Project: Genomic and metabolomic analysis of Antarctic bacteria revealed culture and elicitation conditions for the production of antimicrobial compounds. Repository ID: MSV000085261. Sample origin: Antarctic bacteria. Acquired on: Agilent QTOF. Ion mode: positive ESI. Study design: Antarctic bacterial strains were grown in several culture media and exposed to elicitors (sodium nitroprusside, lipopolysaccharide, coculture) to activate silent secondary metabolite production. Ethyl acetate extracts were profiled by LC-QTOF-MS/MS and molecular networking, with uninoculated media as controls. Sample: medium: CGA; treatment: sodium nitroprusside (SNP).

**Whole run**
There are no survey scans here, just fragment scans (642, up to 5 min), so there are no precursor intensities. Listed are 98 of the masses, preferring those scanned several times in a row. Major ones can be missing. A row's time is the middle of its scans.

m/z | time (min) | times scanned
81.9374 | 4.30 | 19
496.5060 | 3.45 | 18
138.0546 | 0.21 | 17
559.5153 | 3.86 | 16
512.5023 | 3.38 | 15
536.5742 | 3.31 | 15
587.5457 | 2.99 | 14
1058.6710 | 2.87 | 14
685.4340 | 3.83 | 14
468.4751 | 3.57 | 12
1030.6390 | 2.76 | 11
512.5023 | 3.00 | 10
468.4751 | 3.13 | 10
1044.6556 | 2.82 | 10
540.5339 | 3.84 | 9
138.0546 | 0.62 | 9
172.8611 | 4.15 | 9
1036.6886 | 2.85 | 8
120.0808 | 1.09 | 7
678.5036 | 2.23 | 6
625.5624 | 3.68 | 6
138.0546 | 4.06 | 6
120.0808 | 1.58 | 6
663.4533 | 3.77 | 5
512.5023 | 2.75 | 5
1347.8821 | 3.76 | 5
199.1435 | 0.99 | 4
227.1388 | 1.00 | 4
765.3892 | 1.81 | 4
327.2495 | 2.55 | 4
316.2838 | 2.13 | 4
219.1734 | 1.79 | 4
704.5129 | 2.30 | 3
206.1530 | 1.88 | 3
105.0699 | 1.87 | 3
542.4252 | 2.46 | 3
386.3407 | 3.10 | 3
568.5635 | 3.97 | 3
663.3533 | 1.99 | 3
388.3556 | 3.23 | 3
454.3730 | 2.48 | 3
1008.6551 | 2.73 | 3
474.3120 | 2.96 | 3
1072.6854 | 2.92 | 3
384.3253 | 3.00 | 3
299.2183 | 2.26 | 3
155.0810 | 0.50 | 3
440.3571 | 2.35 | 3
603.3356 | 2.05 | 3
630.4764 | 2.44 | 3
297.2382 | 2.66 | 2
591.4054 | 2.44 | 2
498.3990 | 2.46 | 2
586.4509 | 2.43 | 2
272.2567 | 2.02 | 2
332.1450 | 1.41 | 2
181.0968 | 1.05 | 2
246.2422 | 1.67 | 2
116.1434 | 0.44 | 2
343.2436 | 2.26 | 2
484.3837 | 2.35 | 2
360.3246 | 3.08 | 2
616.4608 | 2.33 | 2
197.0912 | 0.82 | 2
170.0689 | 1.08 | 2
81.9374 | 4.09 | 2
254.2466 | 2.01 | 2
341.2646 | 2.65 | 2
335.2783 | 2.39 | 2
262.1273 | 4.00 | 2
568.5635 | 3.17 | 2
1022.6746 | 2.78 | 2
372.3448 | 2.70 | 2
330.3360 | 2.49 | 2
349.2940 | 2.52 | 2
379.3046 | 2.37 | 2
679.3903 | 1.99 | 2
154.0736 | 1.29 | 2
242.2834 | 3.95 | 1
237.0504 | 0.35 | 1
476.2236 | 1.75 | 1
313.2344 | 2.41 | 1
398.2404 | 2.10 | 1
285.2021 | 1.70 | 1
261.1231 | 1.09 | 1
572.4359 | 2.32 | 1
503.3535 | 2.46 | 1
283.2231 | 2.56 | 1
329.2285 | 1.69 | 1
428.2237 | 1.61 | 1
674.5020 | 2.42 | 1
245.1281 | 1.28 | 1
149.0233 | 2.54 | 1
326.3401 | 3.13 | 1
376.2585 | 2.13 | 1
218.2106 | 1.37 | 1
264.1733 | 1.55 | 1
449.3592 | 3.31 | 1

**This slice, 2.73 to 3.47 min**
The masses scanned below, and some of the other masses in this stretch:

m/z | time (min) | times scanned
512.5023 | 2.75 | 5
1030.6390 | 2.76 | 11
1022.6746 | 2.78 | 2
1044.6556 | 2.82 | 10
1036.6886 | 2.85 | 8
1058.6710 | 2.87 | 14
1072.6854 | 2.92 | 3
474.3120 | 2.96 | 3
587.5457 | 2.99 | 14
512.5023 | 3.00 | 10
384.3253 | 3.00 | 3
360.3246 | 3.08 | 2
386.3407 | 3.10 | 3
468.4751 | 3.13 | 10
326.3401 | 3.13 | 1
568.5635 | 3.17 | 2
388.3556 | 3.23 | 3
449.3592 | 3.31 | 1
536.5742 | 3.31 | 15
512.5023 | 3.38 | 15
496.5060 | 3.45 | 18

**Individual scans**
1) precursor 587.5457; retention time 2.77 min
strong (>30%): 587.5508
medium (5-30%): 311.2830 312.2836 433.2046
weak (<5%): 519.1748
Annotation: Ion formula C36H72N2NaO2+; adduct and structure open. This ion alone may not settle the call.

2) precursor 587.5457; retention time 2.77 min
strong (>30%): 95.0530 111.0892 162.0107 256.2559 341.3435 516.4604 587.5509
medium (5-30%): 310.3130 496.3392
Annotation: Ion formula C36H72N2NaO2+; adduct and structure open. This ion alone may not settle the call.

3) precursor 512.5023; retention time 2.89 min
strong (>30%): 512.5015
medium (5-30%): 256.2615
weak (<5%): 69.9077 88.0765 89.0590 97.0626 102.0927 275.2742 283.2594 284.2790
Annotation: Best ion formula, uncertain: C32H66NO3+. Estimated probability 0.79.
Assigned peaks: m/z 88.0765 C4H10NO+ | m/z 102.0927 C5H12NO+ | m/z 256.2615 C16H34NO+ | m/z 275.2742 C20H35+ | m/z 283.2594 C18H35O2+ | m/z 512.5015 precursor

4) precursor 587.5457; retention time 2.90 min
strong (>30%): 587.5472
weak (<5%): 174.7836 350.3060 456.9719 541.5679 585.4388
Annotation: Best ion formula, uncertain: C36H72N2NaO2+. This ion alone may not settle the call.

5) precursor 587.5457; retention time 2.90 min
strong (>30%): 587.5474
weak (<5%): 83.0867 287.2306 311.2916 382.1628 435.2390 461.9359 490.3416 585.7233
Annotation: Ion formula C36H72N2NaO2+; adduct and structure open. This ion alone may not settle the call.

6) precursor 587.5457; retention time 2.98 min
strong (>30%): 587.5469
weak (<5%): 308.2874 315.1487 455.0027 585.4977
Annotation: Best ion formula, uncertain: C36H72N2NaO2+. This ion alone may not settle the call.

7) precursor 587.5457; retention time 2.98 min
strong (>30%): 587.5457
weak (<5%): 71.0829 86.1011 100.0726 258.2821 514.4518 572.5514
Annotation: Best ion formula, uncertain: C36H72N2NaO2+. This ion alone may not settle the call.

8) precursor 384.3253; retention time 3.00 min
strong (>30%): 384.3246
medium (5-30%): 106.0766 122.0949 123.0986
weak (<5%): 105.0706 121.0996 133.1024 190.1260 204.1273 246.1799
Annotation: A weak lead: FA 18:2 amide of phenethylamine, C26H41NO, [M+H]+. Estimated probability 0.50.
Assigned peaks: m/z 105.0706 C8H9+ | m/z 121.0996 C9H13+ | m/z 122.0949 C8H12N+ | m/z 133.1024 C10H13+ | m/z 384.3246 precursor

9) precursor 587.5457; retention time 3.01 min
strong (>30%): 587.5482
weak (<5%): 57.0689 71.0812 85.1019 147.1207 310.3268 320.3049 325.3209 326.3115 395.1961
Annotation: Best ion formula, uncertain: C36H72N2NaO2+. This ion alone may not settle the call.

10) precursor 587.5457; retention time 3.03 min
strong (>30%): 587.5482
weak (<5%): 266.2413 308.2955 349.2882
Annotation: Best ion formula, uncertain: C36H72N2NaO2+. This ion alone may not settle the call.

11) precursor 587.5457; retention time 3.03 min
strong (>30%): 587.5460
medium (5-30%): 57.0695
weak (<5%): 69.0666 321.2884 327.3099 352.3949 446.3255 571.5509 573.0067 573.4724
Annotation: Likely N-[2-(hexadecanoylamino)ethyl]octadecanamide, CCCCCCCCCCCCCCCCCC(=O)NCCNC(=O)CCCCCCCCCCCCCCC or a close isomer (C36H72N2O2, [M+Na]+). This ion alone may not settle the call. Estimated probability 0.72.
Assigned peaks: m/z 57.0695 C4H9+ | m/z 352.3949 C24H50N+ | m/z 587.5460 precursor

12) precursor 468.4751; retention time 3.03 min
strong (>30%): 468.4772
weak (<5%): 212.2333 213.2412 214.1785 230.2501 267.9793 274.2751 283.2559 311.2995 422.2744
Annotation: Best ion formula, uncertain: C30H62NO2+. This scan alone may not settle the call.

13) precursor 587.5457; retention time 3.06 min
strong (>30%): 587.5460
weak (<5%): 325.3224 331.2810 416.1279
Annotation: Likely N-[2-(hexadecanoylamino)ethyl]octadecanamide, CCCCCCCCCCCCCCCCCC(=O)NCCNC(=O)CCCCCCCCCCCCCCC or a close isomer (C36H72N2O2, [M+Na]+). Estimated probability 0.71. Class: Fatty Acyls. This ion alone may not settle the call.
Assigned peaks: m/z 325.3224 C20H41N2O+ | m/z 587.5460 precursor

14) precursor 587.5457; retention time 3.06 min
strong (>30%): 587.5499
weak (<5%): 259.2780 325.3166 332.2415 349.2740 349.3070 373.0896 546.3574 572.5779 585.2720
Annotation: Ion formula C36H72N2NaO2+; adduct and structure open. This ion alone may not settle the call.

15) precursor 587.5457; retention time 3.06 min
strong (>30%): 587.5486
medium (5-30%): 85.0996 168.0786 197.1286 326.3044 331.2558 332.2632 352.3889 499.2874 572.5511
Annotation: Ion formula C36H72N2NaO2+; adduct and structure open. This ion alone may not settle the call.

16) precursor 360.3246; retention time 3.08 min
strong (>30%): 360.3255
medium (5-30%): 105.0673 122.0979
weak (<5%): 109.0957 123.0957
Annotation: Ion formula C24H42NO+; adduct and structure open. This scan alone may not settle the call.

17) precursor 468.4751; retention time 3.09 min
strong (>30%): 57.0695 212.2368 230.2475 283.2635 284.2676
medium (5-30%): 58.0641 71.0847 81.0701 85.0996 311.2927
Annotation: Best ion formula, uncertain: C30H62NO2+. Estimated probability 0.53.
Assigned peaks: m/z 57.0695 C4H9+ | m/z 58.0641 C3H8N+ | m/z 71.0847 C5H11+ | m/z 81.0701 C6H9+ | m/z 85.0996 C6H13+ | m/z 212.2368 C14H30N+ | m/z 230.2475 C14H32NO+ | m/z 283.2635 C18H35O2+ | m/z 311.2927 C20H39O2+

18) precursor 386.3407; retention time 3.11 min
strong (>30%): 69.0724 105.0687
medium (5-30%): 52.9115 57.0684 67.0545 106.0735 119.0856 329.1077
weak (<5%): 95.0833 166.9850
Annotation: Ion formula C26H44NO+; adduct and structure open. This scan alone may not settle the call. Estimated probability 0.98.
Assigned peaks: m/z 57.0684 C4H9+ | m/z 67.0545 C5H7+ | m/z 105.0687 C8H9+ | m/z 119.0856 C9H11+

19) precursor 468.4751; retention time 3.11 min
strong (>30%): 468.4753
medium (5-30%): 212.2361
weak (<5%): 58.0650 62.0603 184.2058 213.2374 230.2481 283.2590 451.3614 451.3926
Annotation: C30H62NO2+; most likely C30H61NO2 as [M+H]+. No structure assigned. Estimated probability 0.83.
Assigned peaks: m/z 58.0650 C3H8N+ | m/z 62.0603 C2H8NO+ | m/z 184.2058 C12H26N+ | m/z 212.2361 C14H30N+ | m/z 230.2481 C14H32NO+ | m/z 468.4753 precursor

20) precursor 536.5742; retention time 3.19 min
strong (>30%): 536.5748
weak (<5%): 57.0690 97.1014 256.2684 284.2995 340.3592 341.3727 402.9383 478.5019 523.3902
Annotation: Best ion formula, uncertain: C36H74NO+.

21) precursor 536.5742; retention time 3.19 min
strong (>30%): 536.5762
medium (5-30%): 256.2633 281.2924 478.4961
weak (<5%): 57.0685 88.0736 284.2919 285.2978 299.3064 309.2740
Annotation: Best ion formula, uncertain: C36H74NO+.

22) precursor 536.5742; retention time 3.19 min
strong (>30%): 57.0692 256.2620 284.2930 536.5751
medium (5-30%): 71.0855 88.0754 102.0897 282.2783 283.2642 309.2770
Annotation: C36H74NO+; most likely C36H73NO as [M+H]+. No structure assigned. This scan alone may not settle the call. Estimated probability 0.92.
Assigned peaks: m/z 57.0692 C4H9+ | m/z 71.0855 C5H11+ | m/z 88.0754 C4H10NO+ | m/z 102.0897 C5H12NO+ | m/z 256.2620 C16H34NO+ | m/z 282.2783 C18H36NO+ | m/z 284.2930 C18H38NO+ | m/z 536.5751 precursor

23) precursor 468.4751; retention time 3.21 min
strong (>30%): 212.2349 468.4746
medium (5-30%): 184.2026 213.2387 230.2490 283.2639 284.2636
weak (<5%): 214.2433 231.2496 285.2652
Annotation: C30H62NO2+; most likely C30H61NO2 as [M+H]+. No structure assigned. Estimated probability 0.78. Class: Fatty Acyls. This scan alone may not settle the call.
Assigned peaks: m/z 212.2349 C14H30N+ | m/z 230.2490 C14H32NO+ | m/z 283.2639 C18H35O2+ | m/z 468.4746 precursor

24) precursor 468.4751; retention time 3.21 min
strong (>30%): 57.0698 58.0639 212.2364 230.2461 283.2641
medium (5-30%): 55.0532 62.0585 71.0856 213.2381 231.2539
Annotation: Best ion formula, uncertain: C30H62NO2+. Estimated probability 0.53.
Assigned peaks: m/z 55.0532 C4H7+ | m/z 57.0698 C4H9+ | m/z 58.0639 C3H8N+ | m/z 62.0585 C2H8NO+ | m/z 71.0856 C5H11+ | m/z 212.2364 C14H30N+ | m/z 230.2461 C14H32NO+ | m/z 283.2641 C18H35O2+

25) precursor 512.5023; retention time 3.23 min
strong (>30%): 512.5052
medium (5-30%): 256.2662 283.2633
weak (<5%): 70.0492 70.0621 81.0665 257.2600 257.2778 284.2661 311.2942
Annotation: Best ion formula, uncertain: C32H66NO3+. This scan alone may not settle the call.

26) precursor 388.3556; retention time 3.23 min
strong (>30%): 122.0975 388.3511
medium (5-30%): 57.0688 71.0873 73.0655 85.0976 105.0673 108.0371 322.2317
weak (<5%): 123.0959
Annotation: Formula candidates: C26H46NO+, score 0.71. If right, neutral C26H45NO, [M+H]+. Under C26H46NO+: fragment formulas: 122.0975 C8H12N+, 73.0655 C4H9O+, 57.0688 C4H9+.

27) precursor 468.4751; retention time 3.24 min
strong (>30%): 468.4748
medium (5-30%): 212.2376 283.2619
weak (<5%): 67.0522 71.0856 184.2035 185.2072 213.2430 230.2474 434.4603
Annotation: C30H62NO2+; most likely C30H61NO2 as [M+H]+. No structure assigned. This scan alone may not settle the call. Estimated probability 0.78.
Assigned peaks: m/z 71.0856 C5H11+ | m/z 184.2035 C12H26N+ | m/z 212.2376 C14H30N+ | m/z 230.2474 C14H32NO+ | m/z 283.2619 C18H35O2+ | m/z 468.4748 precursor

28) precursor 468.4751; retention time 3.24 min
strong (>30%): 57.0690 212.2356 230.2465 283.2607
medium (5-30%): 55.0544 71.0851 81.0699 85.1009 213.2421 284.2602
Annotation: C30H62NO2+; most likely C30H61NO2 as [M+H]+. No structure assigned. This scan alone may not settle the call. Estimated probability 0.79.
Assigned peaks: m/z 55.0544 C4H7+ | m/z 57.0690 C4H9+ | m/z 71.0851 C5H11+ | m/z 81.0699 C6H9+ | m/z 85.1009 C6H13+ | m/z 212.2356 C14H30N+ | m/z 230.2465 C14H32NO+ | m/z 283.2607 C18H35O2+ | m/z 284.2602 C17H34NO2+

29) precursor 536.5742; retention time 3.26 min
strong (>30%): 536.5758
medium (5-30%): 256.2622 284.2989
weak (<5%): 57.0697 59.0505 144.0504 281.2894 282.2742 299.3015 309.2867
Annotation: Best ion formula, uncertain: C36H74NO+.

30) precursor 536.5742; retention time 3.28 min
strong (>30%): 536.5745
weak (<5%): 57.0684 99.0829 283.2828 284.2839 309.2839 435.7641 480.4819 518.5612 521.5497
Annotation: Ion formula C36H74NO+; adduct and structure open. This scan alone may not settle the call.

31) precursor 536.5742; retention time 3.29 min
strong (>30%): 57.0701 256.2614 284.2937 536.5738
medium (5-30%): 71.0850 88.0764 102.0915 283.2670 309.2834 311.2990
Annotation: C36H74NO+; most likely C36H73NO as [M+H]+. No structure assigned. Estimated probability 0.92. Class: Fatty Acyls. This scan alone may not settle the call.
Assigned peaks: m/z 57.0701 C4H9+ | m/z 71.0850 C5H11+ | m/z 88.0764 C4H10NO+ | m/z 102.0915 C5H12NO+ | m/z 256.2614 C16H34NO+ | m/z 284.2937 C18H38NO+ | m/z 536.5738 precursor

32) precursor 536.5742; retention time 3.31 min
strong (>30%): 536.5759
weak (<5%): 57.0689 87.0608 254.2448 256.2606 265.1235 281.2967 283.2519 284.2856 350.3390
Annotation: Ion formula C36H74NO+; adduct and structure open. This scan alone may not settle the call.

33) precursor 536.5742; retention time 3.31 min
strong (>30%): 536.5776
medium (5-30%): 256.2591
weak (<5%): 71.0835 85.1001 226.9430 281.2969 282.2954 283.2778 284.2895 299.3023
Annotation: Ion formula C36H74NO+; adduct and structure open. This scan alone may not settle the call.

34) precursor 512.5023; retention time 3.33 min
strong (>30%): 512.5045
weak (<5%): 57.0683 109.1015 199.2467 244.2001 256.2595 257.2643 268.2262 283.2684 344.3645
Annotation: Best ion formula, uncertain: C32H66NO3+.

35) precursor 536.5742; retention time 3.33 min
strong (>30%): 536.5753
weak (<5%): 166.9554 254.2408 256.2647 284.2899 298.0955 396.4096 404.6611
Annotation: Best ion formula, uncertain: C36H74NO+.

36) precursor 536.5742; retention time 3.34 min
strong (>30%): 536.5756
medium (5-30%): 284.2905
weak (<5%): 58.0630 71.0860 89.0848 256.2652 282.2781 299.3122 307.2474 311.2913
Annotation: Ion formula C36H74NO+; adduct and structure open. This scan alone may not settle the call.

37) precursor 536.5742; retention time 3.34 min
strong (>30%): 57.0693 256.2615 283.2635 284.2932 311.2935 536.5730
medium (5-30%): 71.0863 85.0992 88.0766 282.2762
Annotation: C36H74NO+; most likely C36H73NO as [M+H]+. No structure assigned. Estimated probability 0.91. Class: Fatty Acyls. This scan alone may not settle the call.
Assigned peaks: m/z 57.0693 C4H9+ | m/z 71.0863 C5H11+ | m/z 88.0766 C4H10NO+ | m/z 256.2615 C16H34NO+ | m/z 282.2762 C18H36NO+ | m/z 284.2932 C18H38NO+ | m/z 536.5730 precursor

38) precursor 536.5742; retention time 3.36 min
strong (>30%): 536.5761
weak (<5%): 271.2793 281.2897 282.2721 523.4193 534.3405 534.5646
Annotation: Ion formula C36H74NO+; adduct and structure open. This scan alone may not settle the call.

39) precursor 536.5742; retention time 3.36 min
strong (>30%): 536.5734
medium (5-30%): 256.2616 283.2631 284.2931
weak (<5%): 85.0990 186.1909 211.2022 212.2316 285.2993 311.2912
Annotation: Best ion formula, uncertain: C36H74NO+.

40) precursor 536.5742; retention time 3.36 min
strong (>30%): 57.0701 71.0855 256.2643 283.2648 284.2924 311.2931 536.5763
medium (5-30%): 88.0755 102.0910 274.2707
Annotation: C36H74NO+; most likely C36H73NO as [M+H]+. No structure assigned. Estimated probability 0.92. Class: Fatty Acyls. This scan alone may not settle the call.
Assigned peaks: m/z 57.0701 C4H9+ | m/z 71.0855 C5H11+ | m/z 88.0755 C4H10NO+ | m/z 102.0910 C5H12NO+ | m/z 256.2643 C16H34NO+ | m/z 284.2924 C18H38NO+ | m/z 536.5763 precursor

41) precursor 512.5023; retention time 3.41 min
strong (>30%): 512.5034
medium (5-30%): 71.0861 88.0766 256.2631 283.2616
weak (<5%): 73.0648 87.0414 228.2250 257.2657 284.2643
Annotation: Best ion formula, uncertain: C32H66NO3+. Estimated probability 0.60.
Assigned peaks: m/z 71.0861 C5H11+ | m/z 73.0648 C4H9O+ | m/z 88.0766 C4H10NO+ | m/z 256.2631 C16H34NO+ | m/z 283.2616 C18H35O2+ | m/z 512.5034 precursor

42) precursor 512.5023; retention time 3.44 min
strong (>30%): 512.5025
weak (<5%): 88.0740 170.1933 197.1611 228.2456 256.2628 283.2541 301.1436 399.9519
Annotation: Best ion formula, uncertain: C32H66NO3+. Estimated probability 0.51.
Assigned peaks: m/z 88.0740 C4H10NO+ | m/z 256.2628 C16H34NO+ | m/z 512.5025 precursor

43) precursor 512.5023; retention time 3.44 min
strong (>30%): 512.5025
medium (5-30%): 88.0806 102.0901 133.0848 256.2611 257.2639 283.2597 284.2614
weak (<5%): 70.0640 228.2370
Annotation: Best ion formula, uncertain: C32H66NO3+. This scan alone may not settle the call. Estimated probability 0.72.
Assigned peaks: m/z 70.0640 C4H8N+ | m/z 102.0901 C5H12NO+ | m/z 256.2611 C16H34NO+ | m/z 283.2597 C18H35O2+ | m/z 512.5025 precursor

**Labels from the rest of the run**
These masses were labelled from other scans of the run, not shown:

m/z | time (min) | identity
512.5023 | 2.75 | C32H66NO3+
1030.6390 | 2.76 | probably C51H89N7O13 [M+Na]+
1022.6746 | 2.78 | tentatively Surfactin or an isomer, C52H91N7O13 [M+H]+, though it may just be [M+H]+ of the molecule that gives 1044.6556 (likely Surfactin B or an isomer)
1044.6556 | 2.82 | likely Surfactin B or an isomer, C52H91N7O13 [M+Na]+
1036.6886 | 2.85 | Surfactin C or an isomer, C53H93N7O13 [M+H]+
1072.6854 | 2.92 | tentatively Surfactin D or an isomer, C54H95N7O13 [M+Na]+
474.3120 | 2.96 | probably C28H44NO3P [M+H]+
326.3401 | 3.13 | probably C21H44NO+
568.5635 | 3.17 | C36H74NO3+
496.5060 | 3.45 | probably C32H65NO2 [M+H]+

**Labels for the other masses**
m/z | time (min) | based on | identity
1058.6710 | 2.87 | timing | probably [M+Na]+ of the molecule that gives 1036.6886 (Surfactin C or an isomer)
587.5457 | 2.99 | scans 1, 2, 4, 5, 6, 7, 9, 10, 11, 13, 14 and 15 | likely N-[2-(hexadecanoylamino)ethyl]octadecanamide or an isomer, C36H72N2O2 [M+Na]+, usually a lab contaminant
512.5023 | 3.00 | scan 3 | tentatively C32H66NO3+
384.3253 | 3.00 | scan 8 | tentatively FA 18:2 amide of phenethylamine, C26H41NO [M+H]+
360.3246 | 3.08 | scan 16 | probably C24H42NO+
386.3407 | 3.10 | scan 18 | probably C26H44NO+
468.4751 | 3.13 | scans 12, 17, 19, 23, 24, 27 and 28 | probably C30H61NO2 [M+H]+
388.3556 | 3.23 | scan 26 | unlabelled
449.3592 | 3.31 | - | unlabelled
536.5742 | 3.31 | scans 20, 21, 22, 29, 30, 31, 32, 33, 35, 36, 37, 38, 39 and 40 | probably C36H73NO [M+H]+
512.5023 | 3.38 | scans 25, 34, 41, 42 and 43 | tentatively C32H66NO3+

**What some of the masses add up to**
- At 2.85 min, 2 masses probably come from one molecule, Surfactin C or an isomer (C53H93N7O13): 1036.6886 [M+H]+ and 1058.6710 [M+Na]+.